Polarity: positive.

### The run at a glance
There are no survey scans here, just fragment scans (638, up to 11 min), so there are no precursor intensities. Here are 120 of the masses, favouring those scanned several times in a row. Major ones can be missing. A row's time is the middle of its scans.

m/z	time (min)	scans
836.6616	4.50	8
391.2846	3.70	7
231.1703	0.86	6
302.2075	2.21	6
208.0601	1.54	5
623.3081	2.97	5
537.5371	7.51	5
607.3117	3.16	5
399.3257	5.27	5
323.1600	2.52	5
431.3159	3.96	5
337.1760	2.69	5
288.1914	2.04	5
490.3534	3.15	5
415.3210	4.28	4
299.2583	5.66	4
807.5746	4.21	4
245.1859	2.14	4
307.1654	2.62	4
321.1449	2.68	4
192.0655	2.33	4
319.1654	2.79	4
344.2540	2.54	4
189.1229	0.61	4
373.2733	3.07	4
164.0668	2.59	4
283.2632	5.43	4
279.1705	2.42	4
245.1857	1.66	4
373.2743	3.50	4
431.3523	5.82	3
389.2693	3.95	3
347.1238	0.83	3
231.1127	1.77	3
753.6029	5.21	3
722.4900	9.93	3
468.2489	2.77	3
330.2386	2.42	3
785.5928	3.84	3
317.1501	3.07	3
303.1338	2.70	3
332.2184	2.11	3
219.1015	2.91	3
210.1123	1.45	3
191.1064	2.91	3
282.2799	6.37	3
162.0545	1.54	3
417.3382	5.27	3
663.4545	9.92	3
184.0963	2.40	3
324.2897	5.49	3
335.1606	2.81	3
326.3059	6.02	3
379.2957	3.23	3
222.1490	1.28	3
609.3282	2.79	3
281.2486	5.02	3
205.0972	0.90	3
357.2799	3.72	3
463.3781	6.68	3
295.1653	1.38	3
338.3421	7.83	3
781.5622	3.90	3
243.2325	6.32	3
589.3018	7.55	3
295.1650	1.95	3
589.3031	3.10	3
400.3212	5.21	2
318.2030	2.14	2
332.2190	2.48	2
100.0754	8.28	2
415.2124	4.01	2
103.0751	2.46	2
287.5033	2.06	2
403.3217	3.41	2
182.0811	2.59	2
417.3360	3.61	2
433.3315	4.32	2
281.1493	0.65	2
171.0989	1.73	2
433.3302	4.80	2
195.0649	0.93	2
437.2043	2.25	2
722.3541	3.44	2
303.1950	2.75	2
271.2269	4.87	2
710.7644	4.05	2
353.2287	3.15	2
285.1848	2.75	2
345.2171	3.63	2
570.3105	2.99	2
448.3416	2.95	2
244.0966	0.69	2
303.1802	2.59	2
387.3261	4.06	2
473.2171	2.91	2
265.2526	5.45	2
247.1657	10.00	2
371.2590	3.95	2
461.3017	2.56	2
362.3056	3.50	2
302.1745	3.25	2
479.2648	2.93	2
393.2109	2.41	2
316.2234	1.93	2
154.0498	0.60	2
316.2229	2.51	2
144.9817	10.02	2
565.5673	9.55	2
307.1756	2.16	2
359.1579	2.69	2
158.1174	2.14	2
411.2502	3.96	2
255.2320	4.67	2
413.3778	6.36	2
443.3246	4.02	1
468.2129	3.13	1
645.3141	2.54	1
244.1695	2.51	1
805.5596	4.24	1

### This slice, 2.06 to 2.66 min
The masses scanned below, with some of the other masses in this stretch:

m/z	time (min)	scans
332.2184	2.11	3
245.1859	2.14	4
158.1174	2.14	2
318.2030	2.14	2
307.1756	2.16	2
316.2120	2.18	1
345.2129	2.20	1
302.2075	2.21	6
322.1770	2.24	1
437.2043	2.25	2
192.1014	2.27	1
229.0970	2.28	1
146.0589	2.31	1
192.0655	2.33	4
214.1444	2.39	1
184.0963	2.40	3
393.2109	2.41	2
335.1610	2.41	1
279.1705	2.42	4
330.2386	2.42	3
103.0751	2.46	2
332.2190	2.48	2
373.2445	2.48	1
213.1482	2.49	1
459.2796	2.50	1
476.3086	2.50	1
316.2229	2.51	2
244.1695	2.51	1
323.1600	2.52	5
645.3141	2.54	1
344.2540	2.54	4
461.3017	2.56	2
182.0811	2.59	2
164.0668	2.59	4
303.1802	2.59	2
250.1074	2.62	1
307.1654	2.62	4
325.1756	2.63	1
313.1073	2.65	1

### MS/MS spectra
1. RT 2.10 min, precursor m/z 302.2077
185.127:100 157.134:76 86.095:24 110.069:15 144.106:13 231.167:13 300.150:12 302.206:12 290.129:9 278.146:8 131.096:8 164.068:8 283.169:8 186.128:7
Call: C14H28N3O4+; most likely C14H27N3O4 as [M+H]+. No structure assigned.
Structure candidates for C14H27N3O4 [M+H]+, most likely first:
Ile-Ala-Val, CCC(C)C(N)C(=O)NC(C)C(=O)NC(C(=O)O)C(C)C 14%
Ala-Leu-Val, CC(C)CC(NC(=O)C(C)N)C(=O)NC(C(=O)O)C(C)C 12%
Ala-Ile-Val, CCC(C)C(NC(=O)C(C)N)C(=O)NC(C(=O)O)C(C)C 11%
CNCC(=O)NC(CC(C)C)C(=O)NC(C(=O)O)C(C)C (in silico) 3%
something else 60%
Annotated peaks:
m/z 157.134 C8H17N2O+
m/z 185.127 C9H17N2O2+
m/z 302.206 precursor

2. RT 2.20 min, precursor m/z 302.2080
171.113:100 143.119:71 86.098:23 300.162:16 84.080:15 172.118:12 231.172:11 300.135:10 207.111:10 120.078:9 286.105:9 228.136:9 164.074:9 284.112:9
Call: Ion formula C14H28N3O4+; adduct and structure open. This scan alone may not settle the call.

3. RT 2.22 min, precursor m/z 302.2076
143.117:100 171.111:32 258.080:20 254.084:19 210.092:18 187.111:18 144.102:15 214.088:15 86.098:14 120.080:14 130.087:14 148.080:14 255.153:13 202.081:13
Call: Tentative composition C14H28N3O4+.

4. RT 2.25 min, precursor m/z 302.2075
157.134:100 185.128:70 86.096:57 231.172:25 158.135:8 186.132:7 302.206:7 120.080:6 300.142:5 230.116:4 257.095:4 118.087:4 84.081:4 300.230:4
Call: [M+H]+ of C14H27N3O4; a weak lead is Ala-Ile-Val, CCC(C)C(NC(=O)C(C)N)C(=O)NC(C(=O)O)C(C)C or something close to it.
Annotated peaks:
m/z 86.096 C5H12N+
m/z 118.087 C5H12NO2+
m/z 120.080 C8H10N+
m/z 157.134 C8H17N2O+
m/z 185.128 C9H17N2O2+
m/z 231.172 C14H21N3+•
m/z 302.206 precursor

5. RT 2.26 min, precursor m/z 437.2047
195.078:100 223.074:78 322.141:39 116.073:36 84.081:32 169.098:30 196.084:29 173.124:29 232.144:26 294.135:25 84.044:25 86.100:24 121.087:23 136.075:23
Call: Fragments with one fitting formula: 84.081 C5H10N+, 84.044 C4H6NO+. Often a marker: 84.081 (lysine or pipecolate immonium), 84.044 (glutamate or glutamine fragment); isomers are possible.

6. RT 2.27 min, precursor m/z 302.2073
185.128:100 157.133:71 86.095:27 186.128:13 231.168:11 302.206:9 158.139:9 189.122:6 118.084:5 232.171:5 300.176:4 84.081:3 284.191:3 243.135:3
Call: C14H28N3O4+; most likely C14H27N3O4 as [M+H]+. No structure assigned.
Structure candidates for C14H27N3O4 [M+H]+, most likely first:
Ala-Leu-Val, CC(C)CC(NC(=O)C(C)N)C(=O)NC(C(=O)O)C(C)C 17%
Ala-Ile-Val, CCC(C)C(NC(=O)C(C)N)C(=O)NC(C(=O)O)C(C)C 9%
Ala-Val-Leu, CC(C)CC(NC(=O)C(NC(=O)C(C)N)C(C)C)C(=O)O 3%
something else 71%
Annotated peaks:
m/z 86.095 C5H12N+
m/z 157.133 C8H17N2O+
m/z 185.128 C9H17N2O2+
m/z 186.128 C13H16N+
m/z 189.122 C8H17N2O3+
m/z 302.206 precursor

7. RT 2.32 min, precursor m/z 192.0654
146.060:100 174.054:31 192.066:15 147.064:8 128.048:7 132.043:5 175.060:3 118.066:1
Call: [M+H]+ of C10H9NO3, probably (2-oxo-2,3-dihydro-1H-indol-3-yl)acetic acid, O=C(O)CC1C(O)=Nc2ccccc21. Likely class: Indoles and derivatives.
Structure candidates for C10H9NO3 [M+H]+, most likely first:
(2-oxo-2,3-dihydro-1H-indol-3-yl)acetic acid, O=C(O)CC1C(O)=Nc2ccccc21 78%
4-hydroxy-1,2-dihydroquinoline-2-carboxylic acid, O=C(O)C1C=C(O)c2ccccc2N1 3%
something else 19%
Annotated peaks:
m/z 128.048 C9H6N+ (loss of CH2O2 + H2O)
m/z 132.043 C8H6NO+ (*C1C(O)=Nc2ccccc21)
m/z 146.060 C9H8NO+ (loss of CH2O2)
m/z 174.054 C10H8NO2+ (loss of H2O)
m/z 192.066 precursor

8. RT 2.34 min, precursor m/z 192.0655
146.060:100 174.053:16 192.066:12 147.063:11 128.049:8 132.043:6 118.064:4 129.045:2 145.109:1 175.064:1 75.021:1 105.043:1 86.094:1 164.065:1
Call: [M+H]+ of C10H9NO3, probably (2-oxo-2,3-dihydro-1H-indol-3-yl)acetic acid, O=C(O)CC1C(O)=Nc2ccccc21. Likely class: Indoles and derivatives.
Structure candidates for C10H9NO3 [M+H]+, most likely first:
(2-oxo-2,3-dihydro-1H-indol-3-yl)acetic acid, O=C(O)CC1C(O)=Nc2ccccc21 78%
4-hydroxy-1,2-dihydroquinoline-2-carboxylic acid, O=C(O)C1C=C(O)c2ccccc2N1 3%
something else 19%
Annotated peaks:
m/z 128.049 C9H6N+ (loss of CH2O2 + H2O)
m/z 132.043 C8H6NO+ (*C1C(O)=Nc2ccccc21)
m/z 146.060 C9H8NO+ (loss of CH2O2)
m/z 174.053 C10H8NO2+ (loss of H2O)
m/z 192.066 precursor

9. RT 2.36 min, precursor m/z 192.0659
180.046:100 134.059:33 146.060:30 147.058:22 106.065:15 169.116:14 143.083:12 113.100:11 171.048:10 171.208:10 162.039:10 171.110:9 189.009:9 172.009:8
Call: C10H10NO3+; most likely C10H9NO3 as [M+H]+. No structure assigned. Much of the strong signal is not assigned to this ion.

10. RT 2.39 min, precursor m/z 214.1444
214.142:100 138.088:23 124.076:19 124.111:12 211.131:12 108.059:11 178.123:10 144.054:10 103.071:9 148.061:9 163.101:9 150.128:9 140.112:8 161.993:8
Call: Tentative composition C11H20NO3+.

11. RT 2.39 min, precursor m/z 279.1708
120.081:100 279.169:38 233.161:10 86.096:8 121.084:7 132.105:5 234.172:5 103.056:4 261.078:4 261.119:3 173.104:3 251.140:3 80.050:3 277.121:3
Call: C15H23N2O3+; most likely C15H22N2O3 as [M+H]+. No structure assigned. Likely class: Carboxylic acids and derivatives. This scan alone may not settle the call.
Annotated peaks:
m/z 86.096 C5H12N+
m/z 120.081 C8H10N+
m/z 279.169 precursor

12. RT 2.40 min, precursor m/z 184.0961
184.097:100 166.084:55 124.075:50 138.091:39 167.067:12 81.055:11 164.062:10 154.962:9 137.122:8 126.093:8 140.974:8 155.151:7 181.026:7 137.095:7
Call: Tentative composition C9H14NO3+.

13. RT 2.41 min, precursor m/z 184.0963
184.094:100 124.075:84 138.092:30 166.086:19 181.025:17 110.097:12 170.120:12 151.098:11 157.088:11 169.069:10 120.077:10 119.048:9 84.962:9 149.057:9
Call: Mass differences fit H2O to 166.086, H2O + NH3 to 149.057, C2H4O2 to 124.075. Candidate ion formulas, none certain: C9H14NO3+, score 0.89. Top candidate: [M+H]+ of C9H13NO3. Assuming C9H14NO3+: assigned product ions: 166.086 C9H12NO2+, 138.092 C8H12NO+, 124.075 C7H10NO+.

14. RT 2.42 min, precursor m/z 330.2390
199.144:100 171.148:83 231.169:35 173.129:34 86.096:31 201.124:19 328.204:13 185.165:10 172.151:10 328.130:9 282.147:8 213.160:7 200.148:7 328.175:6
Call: C16H32N3O4+; most likely C16H31N3O4 as [M+H]+. No structure assigned.
Structure candidates for C16H31N3O4 [M+H]+, most likely first:
Val-Val-Ile, CCC(C)C(NC(=O)C(NC(=O)C(N)C(C)C)C(C)C)C(=O)O 16%
Val-Val-Leu, CC(C)CC(NC(=O)C(NC(=O)C(N)C(C)C)C(C)C)C(=O)O 12%
something else 72%
Annotated peaks:
m/z 86.096 C5H12N+
m/z 171.148 C9H19N2O+
m/z 173.129 C8H17N2O2+
m/z 185.165 C10H21N2O+
m/z 199.144 C10H19N2O2+
m/z 213.160 C11H21N2O2+
m/z 231.169 C11H23N2O3+ (loss of C5H9NO)

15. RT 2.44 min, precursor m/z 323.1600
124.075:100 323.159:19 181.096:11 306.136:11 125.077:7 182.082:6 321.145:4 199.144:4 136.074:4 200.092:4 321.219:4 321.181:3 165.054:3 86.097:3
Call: Tentative composition C16H23N2O5+.
Annotated peaks:
m/z 124.075 C7H10NO+
m/z 181.096 C9H13N2O2+
m/z 323.159 precursor

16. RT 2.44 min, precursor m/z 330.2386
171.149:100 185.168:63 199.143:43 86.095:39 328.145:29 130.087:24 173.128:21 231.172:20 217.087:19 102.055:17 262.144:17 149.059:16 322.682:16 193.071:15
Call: Tentative composition C16H32N3O4+.

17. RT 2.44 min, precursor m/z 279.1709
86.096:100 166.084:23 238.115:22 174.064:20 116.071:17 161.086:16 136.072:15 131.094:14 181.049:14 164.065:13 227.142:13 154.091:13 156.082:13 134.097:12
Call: C15H23N2O3+; most likely C15H22N2O3 as [M+H]+. No structure assigned. Much of the strong signal is not assigned to this ion.

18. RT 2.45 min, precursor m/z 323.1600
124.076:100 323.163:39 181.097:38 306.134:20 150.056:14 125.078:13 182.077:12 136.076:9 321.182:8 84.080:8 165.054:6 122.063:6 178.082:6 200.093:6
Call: Tentative composition C16H23N2O5+.
Annotated peaks:
m/z 84.080 C5H10N+
m/z 124.076 C7H10NO+
m/z 165.054 C9H9O3+
m/z 181.097 C9H13N2O2+
m/z 306.134 C16H20NO5+ (loss of NH3)
m/z 323.163 precursor

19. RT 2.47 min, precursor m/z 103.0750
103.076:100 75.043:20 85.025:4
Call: C5H11O2+; most likely C5H10O2 as [M+H]+. No structure assigned. This scan alone may not settle the call.
Structure candidates for C5H10O2 [M+H]+, most likely first:
Methyl butyrate, CCCC(=O)OC 37%
Ethyl propionate, CCOC(=O)CC 14%
3-ethoxyprop-1-en-2-ol, C=C(O)COCC 8%
something else 41%
Annotated peaks:
m/z 75.043 C3H7O2+ (loss of C2H4)
m/z 103.076 precursor

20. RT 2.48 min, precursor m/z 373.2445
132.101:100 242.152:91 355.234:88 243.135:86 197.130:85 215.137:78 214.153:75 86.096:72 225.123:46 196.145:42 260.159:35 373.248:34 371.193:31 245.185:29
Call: C17H33N4O5+; most likely C17H32N4O5 as [M+H]+. No structure assigned.
Annotated peaks:
m/z 86.096 C5H12N+
m/z 132.101 C6H14NO2+
m/z 215.137 C10H19N2O3+
m/z 225.123 C11H17N2O3+
m/z 242.152 C16H20NO+
m/z 243.135 C11H19N2O4+
m/z 245.185 C12H25N2O3+
m/z 260.159 C11H22N3O4+
m/z 355.234 C17H31N4O4+ (loss of H2O)

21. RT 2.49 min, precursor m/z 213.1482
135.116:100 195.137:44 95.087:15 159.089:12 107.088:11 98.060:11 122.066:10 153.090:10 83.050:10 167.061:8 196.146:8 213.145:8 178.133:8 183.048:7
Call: C12H21O3+; most likely C12H20O3 as [M+H]+. No structure assigned.
Annotated peaks:
m/z 83.050 C5H7O+
m/z 135.116 C10H15+ (loss of C2H6O3)
m/z 153.090 C9H13O2+ (loss of C3H8O)
m/z 195.137 C12H19O2+ (loss of H2O)
m/z 213.145 precursor

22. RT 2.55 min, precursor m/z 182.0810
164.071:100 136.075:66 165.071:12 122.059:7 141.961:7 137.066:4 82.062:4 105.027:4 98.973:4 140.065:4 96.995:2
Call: C9H12NO3+; most likely C9H11NO3 as [M+H]+. No structure assigned.
Annotated peaks:
m/z 122.059 C7H8NO+ (loss of C2H4O2)
m/z 136.075 C8H10NO+ (loss of CH2O2)
m/z 164.071 C9H10NO2+ (loss of H2O)

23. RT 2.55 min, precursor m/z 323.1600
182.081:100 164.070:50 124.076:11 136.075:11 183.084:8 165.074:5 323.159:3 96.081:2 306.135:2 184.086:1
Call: Tentative composition C16H23N2O5+.
Annotated peaks:
m/z 124.076 C7H10NO+
m/z 136.075 C8H10NO+
m/z 164.070 C9H10NO2+
m/z 182.081 C9H12NO3+
m/z 323.159 precursor

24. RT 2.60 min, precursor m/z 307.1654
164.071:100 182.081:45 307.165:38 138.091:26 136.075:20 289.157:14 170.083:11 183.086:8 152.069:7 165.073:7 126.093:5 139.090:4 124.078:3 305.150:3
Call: Ion formula C16H23N2O4+; adduct and structure open.
Annotated peaks:
m/z 136.075 C8H10NO+
m/z 138.091 C8H12NO+
m/z 152.069 C8H10NO2+
m/z 164.071 C9H10NO2+
m/z 170.083 C11H10N2+•
m/z 182.081 C9H12NO3+
m/z 307.165 precursor

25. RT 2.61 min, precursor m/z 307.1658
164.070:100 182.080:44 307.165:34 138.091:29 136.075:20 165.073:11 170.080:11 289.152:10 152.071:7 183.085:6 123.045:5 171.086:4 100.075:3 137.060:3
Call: Ion formula C16H23N2O4+; adduct and structure open.
Annotated peaks:
m/z 136.075 C8H10NO+
m/z 138.091 C8H12NO+
m/z 152.071 C8H10NO2+
m/z 164.070 C9H10NO2+
m/z 170.080 C8H12NO3+
m/z 182.080 C9H12NO3+
m/z 289.152 C16H21N2O3+ (loss of H2O)
m/z 307.165 precursor

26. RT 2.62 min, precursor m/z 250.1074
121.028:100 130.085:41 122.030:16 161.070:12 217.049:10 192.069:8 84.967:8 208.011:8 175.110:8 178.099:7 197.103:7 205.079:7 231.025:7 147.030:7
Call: C13H16NO4+; most likely C13H15NO4 as [M+H]+. No structure assigned.
Annotated peaks:
m/z 121.028 C7H5O2+
m/z 130.085 C6H12NO2+
m/z 175.110 C12H15O+ (loss of CHNO3)

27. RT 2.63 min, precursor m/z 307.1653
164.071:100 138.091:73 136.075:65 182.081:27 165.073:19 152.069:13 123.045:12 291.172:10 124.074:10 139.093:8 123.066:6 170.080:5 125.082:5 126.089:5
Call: Ion formula C16H23N2O4+; adduct and structure open.
Annotated peaks:
m/z 123.045 C7H7O2+
m/z 123.066 C4H11O4+
m/z 136.075 C8H10NO+
m/z 138.091 C8H12NO+
m/z 164.071 C9H10NO2+
m/z 170.080 C8H12NO3+
m/z 182.081 C9H12NO3+

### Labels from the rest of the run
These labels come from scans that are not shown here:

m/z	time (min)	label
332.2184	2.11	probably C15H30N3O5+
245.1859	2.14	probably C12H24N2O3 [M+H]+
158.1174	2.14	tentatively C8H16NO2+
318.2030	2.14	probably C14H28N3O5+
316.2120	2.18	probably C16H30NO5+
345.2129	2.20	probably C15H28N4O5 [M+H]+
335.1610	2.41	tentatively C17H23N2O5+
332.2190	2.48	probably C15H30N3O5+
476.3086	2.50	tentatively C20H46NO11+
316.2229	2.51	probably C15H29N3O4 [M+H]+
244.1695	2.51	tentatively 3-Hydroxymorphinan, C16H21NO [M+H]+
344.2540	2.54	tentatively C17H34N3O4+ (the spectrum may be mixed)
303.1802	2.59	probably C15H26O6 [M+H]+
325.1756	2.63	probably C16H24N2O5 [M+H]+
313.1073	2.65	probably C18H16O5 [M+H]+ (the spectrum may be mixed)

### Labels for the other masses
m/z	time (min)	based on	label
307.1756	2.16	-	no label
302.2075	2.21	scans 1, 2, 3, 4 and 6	tentatively Ala-Ile-Val or an isomer, C14H27N3O4 [M+H]+
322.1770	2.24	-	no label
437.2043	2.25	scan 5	no label
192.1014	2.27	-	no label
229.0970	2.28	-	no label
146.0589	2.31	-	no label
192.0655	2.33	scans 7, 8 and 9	likely (2-oxo-2,3-dihydro-1H-indol-3-yl)acetic acid, C10H9NO3 [M+H]+
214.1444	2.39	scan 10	tentatively C11H20NO3+
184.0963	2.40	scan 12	tentatively C9H14NO3+
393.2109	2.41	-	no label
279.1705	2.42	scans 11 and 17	probably C15H22N2O3 [M+H]+
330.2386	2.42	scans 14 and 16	probably C16H31N3O4 [M+H]+
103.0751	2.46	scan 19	probably C5H10O2 [M+H]+
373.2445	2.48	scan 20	probably C17H32N4O5 [M+H]+
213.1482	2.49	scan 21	probably C12H20O3 [M+H]+
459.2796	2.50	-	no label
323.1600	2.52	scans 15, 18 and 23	tentatively C16H23N2O5+
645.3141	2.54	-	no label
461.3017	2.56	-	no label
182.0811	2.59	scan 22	probably C9H11NO3 [M+H]+
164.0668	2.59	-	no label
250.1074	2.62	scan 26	probably C13H15NO4 [M+H]+
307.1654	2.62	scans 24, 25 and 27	C16H23N2O4+